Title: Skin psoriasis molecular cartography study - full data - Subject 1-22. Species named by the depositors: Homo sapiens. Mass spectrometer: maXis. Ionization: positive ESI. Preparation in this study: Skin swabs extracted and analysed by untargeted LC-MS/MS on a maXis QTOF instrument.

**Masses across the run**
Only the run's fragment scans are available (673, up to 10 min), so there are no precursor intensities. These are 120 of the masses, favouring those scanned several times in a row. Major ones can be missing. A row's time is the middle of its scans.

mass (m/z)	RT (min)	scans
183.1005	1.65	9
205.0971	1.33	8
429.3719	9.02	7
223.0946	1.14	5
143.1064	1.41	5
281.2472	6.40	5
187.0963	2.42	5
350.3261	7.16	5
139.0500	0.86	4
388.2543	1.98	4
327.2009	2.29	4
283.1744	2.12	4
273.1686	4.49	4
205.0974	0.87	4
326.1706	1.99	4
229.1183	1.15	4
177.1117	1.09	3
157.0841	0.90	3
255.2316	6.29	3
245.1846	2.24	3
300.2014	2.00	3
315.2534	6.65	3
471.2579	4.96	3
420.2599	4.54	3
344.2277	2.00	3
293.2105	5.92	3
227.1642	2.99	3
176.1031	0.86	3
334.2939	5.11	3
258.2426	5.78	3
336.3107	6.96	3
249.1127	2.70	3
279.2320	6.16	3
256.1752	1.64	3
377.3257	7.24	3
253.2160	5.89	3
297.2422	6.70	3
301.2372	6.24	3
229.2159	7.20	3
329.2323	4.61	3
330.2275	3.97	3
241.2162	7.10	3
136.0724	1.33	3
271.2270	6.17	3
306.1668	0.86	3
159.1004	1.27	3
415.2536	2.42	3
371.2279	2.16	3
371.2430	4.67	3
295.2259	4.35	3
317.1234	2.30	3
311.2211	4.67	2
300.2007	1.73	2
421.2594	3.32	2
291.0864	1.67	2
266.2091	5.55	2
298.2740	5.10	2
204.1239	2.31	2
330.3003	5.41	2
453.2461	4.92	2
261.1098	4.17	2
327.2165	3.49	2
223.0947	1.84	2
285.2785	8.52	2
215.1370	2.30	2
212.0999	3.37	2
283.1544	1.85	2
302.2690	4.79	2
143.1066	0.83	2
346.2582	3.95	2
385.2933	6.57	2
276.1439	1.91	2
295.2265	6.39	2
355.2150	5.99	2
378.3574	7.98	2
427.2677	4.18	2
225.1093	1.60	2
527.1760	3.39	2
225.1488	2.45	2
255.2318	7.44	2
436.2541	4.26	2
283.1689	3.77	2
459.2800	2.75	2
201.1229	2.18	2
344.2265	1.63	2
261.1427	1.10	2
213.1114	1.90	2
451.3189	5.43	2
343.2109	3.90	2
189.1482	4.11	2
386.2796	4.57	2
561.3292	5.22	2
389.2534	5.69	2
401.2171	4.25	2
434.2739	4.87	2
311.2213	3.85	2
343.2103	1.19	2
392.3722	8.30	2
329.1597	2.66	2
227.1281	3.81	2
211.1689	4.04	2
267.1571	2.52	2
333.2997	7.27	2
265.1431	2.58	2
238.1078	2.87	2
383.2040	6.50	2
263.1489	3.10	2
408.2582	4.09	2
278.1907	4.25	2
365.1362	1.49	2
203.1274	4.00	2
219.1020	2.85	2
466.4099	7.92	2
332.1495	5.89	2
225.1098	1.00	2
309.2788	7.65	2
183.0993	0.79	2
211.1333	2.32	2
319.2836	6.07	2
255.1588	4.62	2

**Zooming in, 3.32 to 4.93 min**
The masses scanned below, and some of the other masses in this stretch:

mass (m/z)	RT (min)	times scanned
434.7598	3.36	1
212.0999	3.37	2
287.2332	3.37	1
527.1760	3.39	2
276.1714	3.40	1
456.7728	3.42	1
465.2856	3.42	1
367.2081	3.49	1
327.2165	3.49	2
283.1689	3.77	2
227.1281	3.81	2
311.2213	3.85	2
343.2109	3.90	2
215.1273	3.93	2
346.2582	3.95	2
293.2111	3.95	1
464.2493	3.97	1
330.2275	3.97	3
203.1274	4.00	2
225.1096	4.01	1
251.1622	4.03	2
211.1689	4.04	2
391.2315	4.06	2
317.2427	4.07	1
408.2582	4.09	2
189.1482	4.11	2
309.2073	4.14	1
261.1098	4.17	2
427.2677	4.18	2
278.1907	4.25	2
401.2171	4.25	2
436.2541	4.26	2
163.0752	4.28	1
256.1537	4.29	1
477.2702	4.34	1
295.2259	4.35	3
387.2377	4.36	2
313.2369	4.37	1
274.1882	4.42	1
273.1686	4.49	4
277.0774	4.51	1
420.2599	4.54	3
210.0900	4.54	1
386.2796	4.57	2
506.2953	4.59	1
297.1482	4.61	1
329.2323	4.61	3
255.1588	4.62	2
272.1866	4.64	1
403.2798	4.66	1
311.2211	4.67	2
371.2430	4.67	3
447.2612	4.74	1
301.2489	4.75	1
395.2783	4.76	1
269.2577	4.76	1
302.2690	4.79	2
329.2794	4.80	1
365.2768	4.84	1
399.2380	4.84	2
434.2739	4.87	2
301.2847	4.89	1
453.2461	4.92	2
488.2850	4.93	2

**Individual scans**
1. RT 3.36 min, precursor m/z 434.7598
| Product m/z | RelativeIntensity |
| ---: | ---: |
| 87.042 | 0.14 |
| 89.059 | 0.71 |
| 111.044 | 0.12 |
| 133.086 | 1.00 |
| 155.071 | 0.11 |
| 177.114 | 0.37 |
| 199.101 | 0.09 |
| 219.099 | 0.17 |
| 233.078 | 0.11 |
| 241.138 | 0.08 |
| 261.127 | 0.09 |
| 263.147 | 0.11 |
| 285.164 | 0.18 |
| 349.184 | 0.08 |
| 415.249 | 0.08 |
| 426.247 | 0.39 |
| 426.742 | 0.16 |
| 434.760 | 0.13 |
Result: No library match. No formula scored well. Fragments with one fitting formula: 155.071 C8H11O3+, 89.059 C4H9O2+. Commonly read as 89.059 (polyethylene glycol unit), though other structures fit.

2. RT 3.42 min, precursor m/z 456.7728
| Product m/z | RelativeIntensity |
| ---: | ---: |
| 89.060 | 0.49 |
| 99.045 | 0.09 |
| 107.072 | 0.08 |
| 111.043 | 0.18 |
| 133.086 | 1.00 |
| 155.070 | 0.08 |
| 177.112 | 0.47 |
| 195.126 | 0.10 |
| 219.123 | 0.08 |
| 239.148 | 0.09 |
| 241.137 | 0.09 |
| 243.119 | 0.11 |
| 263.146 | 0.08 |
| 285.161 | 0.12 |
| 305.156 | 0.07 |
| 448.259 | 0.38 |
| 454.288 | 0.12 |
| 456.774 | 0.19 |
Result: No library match. No formula scored well. Fragments with one fitting formula: 99.045 C5H7O2+, 89.060 C4H9O2+. Commonly read as 89.060 (polyethylene glycol unit), though other structures fit.

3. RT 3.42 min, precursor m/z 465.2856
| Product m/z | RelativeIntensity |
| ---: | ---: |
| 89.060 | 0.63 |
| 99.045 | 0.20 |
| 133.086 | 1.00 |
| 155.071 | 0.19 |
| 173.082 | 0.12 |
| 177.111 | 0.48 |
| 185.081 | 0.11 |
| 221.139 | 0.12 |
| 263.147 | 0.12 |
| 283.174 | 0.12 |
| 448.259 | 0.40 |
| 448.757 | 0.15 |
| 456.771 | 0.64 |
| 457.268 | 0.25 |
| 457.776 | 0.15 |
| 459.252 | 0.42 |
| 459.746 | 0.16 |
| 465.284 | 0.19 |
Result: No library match. No formula scored well. Neutral losses: NH3 to 448.259. Fragments with one fitting formula: 99.045 C5H7O2+, 89.060 C4H9O2+. Commonly read as 89.060 (polyethylene glycol unit), though other structures fit.

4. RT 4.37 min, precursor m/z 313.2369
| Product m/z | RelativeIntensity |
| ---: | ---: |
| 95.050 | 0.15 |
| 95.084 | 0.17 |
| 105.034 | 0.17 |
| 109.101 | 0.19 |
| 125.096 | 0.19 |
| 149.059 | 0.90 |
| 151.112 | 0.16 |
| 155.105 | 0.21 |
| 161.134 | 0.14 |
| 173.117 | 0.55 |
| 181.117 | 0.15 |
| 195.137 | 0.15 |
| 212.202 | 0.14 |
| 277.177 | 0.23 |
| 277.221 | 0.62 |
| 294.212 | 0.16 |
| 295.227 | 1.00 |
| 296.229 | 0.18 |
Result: Composition C18H33O4+; not identified further.
Assigned peaks: 105.034 C7H5O+; 109.101 C8H13+; 125.096 C8H13O+; 149.059 C9H9O2+; 151.112 C10H15O+; 155.105 C9H15O2+; 173.117 C9H17O3+; 195.137 C12H19O2+; 295.227 C18H31O3+
Chance of each structure for C18H32O4 [M+H]+: 9,10-Dioxo-octadecanoic acid, CCCCCCCCC(=O)C(=O)CCCCCCCC(=O)O 7%; none of these 93%

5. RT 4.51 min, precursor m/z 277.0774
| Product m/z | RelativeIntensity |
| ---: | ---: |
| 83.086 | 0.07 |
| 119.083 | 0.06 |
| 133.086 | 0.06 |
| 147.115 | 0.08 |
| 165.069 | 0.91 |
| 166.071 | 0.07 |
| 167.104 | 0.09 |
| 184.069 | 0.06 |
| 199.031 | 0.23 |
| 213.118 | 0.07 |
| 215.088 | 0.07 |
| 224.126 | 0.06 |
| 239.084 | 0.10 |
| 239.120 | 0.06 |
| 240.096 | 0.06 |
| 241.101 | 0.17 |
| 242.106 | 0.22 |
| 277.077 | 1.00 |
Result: Best ion formula, uncertain: C19H14Cl+.
Assigned peaks: 165.069 C13H9+; 199.031 C13H8Cl+; 241.101 C19H13+; 277.077 precursor

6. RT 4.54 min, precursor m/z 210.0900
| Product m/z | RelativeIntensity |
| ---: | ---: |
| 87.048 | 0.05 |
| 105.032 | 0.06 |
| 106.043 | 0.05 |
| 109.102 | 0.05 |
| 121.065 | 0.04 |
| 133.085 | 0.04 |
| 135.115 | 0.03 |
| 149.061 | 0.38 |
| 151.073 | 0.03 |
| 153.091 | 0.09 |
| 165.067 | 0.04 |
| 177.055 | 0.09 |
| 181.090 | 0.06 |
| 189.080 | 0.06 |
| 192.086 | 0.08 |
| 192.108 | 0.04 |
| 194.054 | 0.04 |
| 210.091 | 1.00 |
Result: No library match. No formula scored well.

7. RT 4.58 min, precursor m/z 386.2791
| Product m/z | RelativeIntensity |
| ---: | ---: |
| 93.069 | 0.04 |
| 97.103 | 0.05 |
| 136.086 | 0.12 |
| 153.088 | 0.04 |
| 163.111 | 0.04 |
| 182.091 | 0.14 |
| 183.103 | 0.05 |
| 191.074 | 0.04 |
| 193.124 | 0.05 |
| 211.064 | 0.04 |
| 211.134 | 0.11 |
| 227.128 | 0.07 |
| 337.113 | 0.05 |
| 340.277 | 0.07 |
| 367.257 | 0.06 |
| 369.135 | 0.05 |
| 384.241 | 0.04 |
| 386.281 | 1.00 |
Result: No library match. Ranked ion formulas (unconfirmed): C23H36N3O2+, score 0.49.

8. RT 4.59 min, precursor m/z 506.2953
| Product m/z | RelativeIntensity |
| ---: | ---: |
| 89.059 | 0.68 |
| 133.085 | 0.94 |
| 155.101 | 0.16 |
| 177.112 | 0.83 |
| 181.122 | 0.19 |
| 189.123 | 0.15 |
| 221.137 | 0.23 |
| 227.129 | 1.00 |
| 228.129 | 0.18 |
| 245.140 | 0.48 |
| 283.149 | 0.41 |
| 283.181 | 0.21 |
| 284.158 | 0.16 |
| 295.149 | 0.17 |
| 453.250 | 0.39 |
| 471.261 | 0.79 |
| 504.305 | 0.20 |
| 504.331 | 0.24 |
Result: Best ion formula, uncertain: C24H44NO10+.
Assigned peaks: 89.059 C4H9O2+; 133.085 C6H13O3+; 177.112 C8H17O4+; 181.122 C11H17O2+; 221.137 C10H21O5+; 227.129 C12H19O4+; 245.140 C12H21O5+; 453.250 C24H37O8+; 471.261 C24H39O9+
Chance of each structure for C24H43NO10 [M+H]+: O=C(O)CCOCCOCCOCCOCCOCCOCCNC(=O)OC1CCC=CCCC1 14%; Nc1ccc(OCCOCCOCCOCCOCCOCCOCCOCCOCCO)cc1 4%; none of these 82%

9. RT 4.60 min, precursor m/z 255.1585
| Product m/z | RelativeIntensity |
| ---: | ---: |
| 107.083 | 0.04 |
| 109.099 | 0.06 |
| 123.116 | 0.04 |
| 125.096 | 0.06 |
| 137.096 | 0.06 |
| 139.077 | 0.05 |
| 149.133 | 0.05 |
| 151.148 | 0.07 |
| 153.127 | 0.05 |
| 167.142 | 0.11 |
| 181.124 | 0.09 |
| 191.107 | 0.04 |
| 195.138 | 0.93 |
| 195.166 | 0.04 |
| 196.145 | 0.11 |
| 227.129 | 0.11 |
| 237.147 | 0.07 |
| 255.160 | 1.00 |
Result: Likely formula C14H22O4 ([M+H]+, ion C14H23O4+).
Assigned peaks: 123.116 C9H15+; 125.096 C8H13O+; 137.096 C9H13O+; 149.133 C11H17+; 151.148 C11H19+; 153.127 C10H17O+; 191.107 C12H15O2+; 195.138 C12H19O2+; 227.129 C12H19O4+; 237.147 C14H21O3+; 255.160 precursor

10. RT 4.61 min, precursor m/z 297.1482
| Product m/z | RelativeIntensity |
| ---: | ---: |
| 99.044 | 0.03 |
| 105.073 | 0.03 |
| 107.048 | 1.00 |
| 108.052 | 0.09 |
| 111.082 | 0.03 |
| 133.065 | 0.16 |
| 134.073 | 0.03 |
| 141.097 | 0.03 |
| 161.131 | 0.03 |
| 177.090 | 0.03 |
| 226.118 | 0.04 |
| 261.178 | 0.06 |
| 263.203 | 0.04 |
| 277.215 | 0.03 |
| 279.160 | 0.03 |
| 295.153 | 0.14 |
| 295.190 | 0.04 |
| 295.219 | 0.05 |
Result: Likely formula C19H20O3 ([M+H]+, ion C19H21O3+).
Assigned peaks: 107.048 C7H7O+; 133.065 C9H9O+
Chance of each structure for C19H20O3 [M+H]+: Platyphyllenone, O=C(C=CCCc1ccc(O)cc1)CCc1ccc(O)cc1 18%; none of these 82%

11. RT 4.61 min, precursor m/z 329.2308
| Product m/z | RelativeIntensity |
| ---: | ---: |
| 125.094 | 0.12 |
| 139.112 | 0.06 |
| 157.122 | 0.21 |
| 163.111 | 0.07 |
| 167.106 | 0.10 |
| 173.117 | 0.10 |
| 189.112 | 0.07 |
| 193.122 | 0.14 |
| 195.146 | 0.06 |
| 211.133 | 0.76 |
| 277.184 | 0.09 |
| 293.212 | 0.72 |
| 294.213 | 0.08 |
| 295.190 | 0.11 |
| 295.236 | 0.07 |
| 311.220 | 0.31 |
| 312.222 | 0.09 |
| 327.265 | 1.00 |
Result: Composition C18H33O5+; not identified further.
Assigned peaks: 139.112 C9H15O+; 157.122 C9H17O2+; 163.111 C11H15O+; 167.106 C10H15O2+; 173.117 C9H17O3+; 189.112 C9H17O4+; 211.133 C12H19O3+; 293.212 C18H29O3+; 295.190 C17H27O4+; 311.220 C18H31O4+

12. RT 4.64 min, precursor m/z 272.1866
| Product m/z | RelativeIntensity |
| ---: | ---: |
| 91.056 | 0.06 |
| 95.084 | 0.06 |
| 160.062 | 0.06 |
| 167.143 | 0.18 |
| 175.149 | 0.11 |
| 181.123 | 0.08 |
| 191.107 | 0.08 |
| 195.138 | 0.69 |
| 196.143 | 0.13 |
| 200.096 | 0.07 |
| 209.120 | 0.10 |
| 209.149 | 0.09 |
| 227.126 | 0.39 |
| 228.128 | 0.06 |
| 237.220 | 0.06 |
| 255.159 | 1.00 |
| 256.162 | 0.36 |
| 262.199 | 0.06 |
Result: Comes out with scan 9, and together they fit one molecule, C14H22O4, as [M+H]+ there and [M+NH4]+ here. The ion is then C14H26NO4+.
Assigned peaks: 95.084 C7H11+; 160.062 C6H10NO4+; 167.143 C11H19O+; 175.149 C13H19+; 181.123 C11H17O2+; 191.107 C12H15O2+; 195.138 C12H19O2+; 255.159 C14H23O4+

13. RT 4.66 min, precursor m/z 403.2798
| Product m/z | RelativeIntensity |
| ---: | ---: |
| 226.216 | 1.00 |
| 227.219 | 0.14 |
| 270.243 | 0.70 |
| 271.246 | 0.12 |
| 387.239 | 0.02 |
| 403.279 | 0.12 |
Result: Best ion formula, uncertain: C20H39N2O6+. Class: Carboxylic acids and derivatives.
Assigned peaks: 226.216 C14H28NO+; 270.243 C16H32NO2+; 403.279 precursor
Chance of each structure for C20H38N2O6 [M+H]+: CCCCCCCCCCCC(=O)N(CCO)CCN(CC(=O)O)CC(=O)O 28%; CCCCCCCCCCCC(=O)NCCN(CCOCC(=O)O)CC(=O)O 10%; none of these 62%

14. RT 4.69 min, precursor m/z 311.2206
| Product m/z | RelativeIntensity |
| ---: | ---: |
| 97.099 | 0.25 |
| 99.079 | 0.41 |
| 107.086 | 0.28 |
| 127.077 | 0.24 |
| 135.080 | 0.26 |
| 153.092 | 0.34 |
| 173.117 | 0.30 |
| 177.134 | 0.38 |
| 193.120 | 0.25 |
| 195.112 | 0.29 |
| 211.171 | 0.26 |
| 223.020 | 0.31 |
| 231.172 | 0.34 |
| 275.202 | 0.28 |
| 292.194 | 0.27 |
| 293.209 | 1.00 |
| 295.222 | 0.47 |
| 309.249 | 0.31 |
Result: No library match. No formula scored well. Neutral losses: H2O to 293.209. Fragments with one fitting formula: 107.086 C8H11+.

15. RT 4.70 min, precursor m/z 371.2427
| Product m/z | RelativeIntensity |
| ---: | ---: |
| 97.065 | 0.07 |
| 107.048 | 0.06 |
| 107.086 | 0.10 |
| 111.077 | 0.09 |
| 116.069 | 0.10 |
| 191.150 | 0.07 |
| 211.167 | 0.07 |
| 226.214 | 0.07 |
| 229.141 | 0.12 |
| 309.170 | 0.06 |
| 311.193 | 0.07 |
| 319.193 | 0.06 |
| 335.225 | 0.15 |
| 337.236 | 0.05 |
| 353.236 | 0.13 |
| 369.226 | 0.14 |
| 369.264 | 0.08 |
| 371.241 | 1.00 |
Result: Best ion formula, uncertain: C20H35O6+.

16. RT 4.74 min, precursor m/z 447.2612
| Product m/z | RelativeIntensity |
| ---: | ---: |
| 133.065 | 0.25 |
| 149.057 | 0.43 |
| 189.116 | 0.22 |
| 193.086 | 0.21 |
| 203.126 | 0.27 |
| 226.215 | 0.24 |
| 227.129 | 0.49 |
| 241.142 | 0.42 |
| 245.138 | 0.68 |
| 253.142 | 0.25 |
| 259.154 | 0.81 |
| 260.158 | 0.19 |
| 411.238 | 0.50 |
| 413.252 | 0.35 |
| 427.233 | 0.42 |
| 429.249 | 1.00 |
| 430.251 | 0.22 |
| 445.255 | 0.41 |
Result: Best ion formula, uncertain: C22H39O9+.
Assigned peaks: 133.065 C9H9O+; 193.086 C11H13O3+; 203.126 C10H19O4+; 227.129 C12H19O4+; 241.142 C13H21O4+; 245.138 C12H21O5+; 253.142 C14H21O4+; 259.154 C13H23O5+; 411.238 C22H35O7+; 429.249 C22H37O8+

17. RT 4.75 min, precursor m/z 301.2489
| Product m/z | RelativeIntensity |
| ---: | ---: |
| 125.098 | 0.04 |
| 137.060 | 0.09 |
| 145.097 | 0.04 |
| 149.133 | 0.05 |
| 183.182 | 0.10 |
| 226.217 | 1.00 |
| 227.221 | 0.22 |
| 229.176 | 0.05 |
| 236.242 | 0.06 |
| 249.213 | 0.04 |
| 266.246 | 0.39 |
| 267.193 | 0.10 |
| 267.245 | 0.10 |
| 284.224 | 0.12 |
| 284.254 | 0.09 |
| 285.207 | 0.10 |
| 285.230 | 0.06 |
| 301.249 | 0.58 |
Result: Best ion formula, uncertain: C16H33N2O3+.
Assigned peaks: 137.060 C8H9O2+; 145.097 C6H13N2O2+; 149.133 C11H17+; 226.217 C14H28NO+; 301.249 precursor

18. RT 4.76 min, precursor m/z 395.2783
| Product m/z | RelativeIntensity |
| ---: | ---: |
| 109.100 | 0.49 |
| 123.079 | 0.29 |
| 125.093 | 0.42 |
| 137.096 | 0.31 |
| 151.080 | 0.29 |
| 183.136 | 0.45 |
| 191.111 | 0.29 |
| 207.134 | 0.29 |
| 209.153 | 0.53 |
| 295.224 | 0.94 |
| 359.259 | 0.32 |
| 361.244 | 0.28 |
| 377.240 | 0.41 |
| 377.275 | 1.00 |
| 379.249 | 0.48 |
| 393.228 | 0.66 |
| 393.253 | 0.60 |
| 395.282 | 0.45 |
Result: Best ion formula, uncertain: C23H39O5+. Some main peaks are unassigned, so the spectrum may be mixed.

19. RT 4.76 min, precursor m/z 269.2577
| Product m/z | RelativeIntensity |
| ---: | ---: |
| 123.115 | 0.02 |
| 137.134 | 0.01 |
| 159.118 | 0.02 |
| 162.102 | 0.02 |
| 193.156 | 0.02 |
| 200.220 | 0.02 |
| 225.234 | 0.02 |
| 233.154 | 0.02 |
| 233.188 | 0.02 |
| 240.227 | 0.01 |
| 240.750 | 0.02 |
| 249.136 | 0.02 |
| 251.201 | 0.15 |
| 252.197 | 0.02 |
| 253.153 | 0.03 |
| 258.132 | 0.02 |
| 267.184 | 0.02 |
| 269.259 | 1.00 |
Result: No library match. No formula scored well.

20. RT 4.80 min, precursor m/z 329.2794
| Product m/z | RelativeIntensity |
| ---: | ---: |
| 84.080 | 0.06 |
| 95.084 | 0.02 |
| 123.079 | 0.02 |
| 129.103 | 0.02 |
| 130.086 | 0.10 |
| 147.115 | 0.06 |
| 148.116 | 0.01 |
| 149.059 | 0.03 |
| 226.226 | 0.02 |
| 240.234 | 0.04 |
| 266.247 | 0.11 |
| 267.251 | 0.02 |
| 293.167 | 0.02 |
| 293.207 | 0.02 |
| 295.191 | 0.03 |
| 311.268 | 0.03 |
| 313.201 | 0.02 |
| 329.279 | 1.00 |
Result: Composition C18H37N2O3+; not identified further. Class: Carboxylic acids and derivatives.
Assigned peaks: 84.080 C5H10N+; 95.084 C7H11+; 123.079 C8H11O+; 129.103 C6H13N2O+; 130.086 C6H12NO2+; 149.059 C9H9O2+; 240.234 C15H30NO+; 266.247 C17H32NO+; 311.268 C18H35N2O2+; 329.279 precursor
Chance of each structure for C18H36N2O3 [M+H]+: Lauroyl Lysine, CCCCCCCCCCCC(=O)NCCCCC(N)C(=O)O 20%; Lys-C12:0, CCCCCCCCCCCC(=O)NC(CCCCN)C(=O)O 16%; none of these 64%

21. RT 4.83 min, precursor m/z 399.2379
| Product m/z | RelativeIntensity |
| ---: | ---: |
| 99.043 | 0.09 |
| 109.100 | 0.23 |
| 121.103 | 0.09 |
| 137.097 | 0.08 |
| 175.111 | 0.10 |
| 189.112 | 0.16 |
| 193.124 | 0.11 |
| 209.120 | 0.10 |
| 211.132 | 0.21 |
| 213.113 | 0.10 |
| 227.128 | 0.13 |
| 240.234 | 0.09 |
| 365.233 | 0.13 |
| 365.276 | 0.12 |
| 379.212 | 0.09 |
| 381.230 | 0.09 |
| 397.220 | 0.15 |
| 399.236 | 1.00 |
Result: Best ion formula, uncertain: C21H35O7+.

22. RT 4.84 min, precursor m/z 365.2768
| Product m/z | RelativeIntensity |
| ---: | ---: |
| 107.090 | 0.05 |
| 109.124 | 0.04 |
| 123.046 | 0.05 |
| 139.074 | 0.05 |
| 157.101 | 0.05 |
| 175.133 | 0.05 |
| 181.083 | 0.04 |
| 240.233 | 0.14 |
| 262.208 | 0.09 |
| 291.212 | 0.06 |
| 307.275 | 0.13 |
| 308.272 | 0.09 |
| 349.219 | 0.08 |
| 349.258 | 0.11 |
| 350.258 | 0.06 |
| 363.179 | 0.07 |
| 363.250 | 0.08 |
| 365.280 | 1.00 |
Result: [M+Na]+ of C19H38N2O3: Lauramidopropyl betaine, CCCCCCCCCCCC(=O)NCCC[N+](C)(C)CC(=O)[O-], or an isomer much like it.

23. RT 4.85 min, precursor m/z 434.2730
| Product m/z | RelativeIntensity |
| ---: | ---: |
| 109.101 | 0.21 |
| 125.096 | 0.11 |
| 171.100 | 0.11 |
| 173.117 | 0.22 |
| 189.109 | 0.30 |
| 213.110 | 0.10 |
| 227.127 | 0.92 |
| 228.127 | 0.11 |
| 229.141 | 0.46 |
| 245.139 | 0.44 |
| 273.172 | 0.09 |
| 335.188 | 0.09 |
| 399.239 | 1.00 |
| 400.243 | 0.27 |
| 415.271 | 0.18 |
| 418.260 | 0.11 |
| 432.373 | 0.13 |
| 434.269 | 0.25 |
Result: Best ion formula, uncertain: C21H40NO8+.
Assigned peaks: 109.101 C8H13+; 125.096 C8H13O+; 171.100 C9H15O3+; 173.117 C9H17O3+; 227.127 C12H19O4+; 245.139 C12H21O5+; 335.188 C19H27O5+; 399.239 C21H35O7+

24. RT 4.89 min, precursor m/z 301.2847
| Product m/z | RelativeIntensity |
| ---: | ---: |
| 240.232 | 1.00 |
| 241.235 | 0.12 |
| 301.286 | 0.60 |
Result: [M+H]+ of C17H36N2O2; probably lauramidopropyl dimethylamine oxide, CCCCCCCCCCCC(=O)NCCC[N+](C)(C)[O-] or a near isomer. Class: Fatty Acyls.
Assigned peaks: 240.232 C15H30NO+; 301.286 precursor

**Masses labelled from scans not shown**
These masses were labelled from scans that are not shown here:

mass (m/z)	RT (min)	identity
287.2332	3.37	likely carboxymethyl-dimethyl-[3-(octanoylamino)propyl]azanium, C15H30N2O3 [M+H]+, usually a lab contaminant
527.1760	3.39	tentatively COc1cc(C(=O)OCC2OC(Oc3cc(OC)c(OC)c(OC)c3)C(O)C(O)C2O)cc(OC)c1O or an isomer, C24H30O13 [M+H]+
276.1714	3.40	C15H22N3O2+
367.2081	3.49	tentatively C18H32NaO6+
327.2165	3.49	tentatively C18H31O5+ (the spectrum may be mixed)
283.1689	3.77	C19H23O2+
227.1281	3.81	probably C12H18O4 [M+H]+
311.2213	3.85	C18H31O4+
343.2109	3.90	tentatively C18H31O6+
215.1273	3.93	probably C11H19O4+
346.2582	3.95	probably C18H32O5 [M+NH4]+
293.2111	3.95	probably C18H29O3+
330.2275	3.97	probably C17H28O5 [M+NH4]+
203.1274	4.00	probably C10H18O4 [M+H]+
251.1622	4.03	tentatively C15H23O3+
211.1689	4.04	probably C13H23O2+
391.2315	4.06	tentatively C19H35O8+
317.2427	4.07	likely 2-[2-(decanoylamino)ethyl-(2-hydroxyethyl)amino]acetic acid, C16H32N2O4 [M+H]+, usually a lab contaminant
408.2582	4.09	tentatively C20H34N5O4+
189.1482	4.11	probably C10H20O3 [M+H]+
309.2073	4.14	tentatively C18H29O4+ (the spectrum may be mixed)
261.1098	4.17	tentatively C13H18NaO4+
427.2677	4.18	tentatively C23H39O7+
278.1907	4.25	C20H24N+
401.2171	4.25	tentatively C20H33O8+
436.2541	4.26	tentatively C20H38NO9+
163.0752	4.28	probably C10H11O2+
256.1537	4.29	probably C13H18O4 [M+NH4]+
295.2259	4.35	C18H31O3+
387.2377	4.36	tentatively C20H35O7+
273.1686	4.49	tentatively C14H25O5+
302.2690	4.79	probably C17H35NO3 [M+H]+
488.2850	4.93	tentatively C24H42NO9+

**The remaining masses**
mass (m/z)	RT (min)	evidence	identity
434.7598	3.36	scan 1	no label
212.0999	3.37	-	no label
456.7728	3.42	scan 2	no label
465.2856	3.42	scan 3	no label
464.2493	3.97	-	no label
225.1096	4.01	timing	probably [M+Na]+ of the molecule that gives 203.1274 (C10H18O4)
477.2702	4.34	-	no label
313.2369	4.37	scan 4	C18H33O4+
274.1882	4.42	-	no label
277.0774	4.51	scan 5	tentatively C19H14Cl+
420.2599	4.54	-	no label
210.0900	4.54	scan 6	no label
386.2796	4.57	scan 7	no label
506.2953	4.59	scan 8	tentatively C24H44NO10+
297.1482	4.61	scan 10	probably C19H20O3 [M+H]+
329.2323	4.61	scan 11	C18H33O5+
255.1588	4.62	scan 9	probably C14H22O4 [M+H]+
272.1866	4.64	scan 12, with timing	probably [M+NH4]+ of the molecule that gives 255.1588 (C14H22O4)
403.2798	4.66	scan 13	tentatively C20H39N2O6+
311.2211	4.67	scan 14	no label
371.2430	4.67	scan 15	tentatively C20H35O6+
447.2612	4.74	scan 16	tentatively C22H39O9+
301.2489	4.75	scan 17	tentatively C16H33N2O3+
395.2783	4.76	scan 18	tentatively C23H39O5+ (the spectrum may be mixed)
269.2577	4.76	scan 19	no label
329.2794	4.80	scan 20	C18H37N2O3+
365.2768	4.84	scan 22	likely Lauramidopropyl betaine or an isomer, C19H38N2O3 [M+Na]+, usually a lab contaminant
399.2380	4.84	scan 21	tentatively C21H35O7+
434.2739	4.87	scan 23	tentatively C21H40NO8+
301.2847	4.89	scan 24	likely lauramidopropyl dimethylamine oxide or an isomer, C17H36N2O2 [M+H]+, usually a lab contaminant
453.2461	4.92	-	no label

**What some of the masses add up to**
- At 4.00 min, 2 masses probably come from one molecule, C10H18O4: 203.1274 [M+H]+ and 225.1096 [M+Na]+.
- At 4.62 min, 2 masses probably come from one molecule, C14H22O4: 255.1588 [M+H]+ and 272.1866 [M+NH4]+.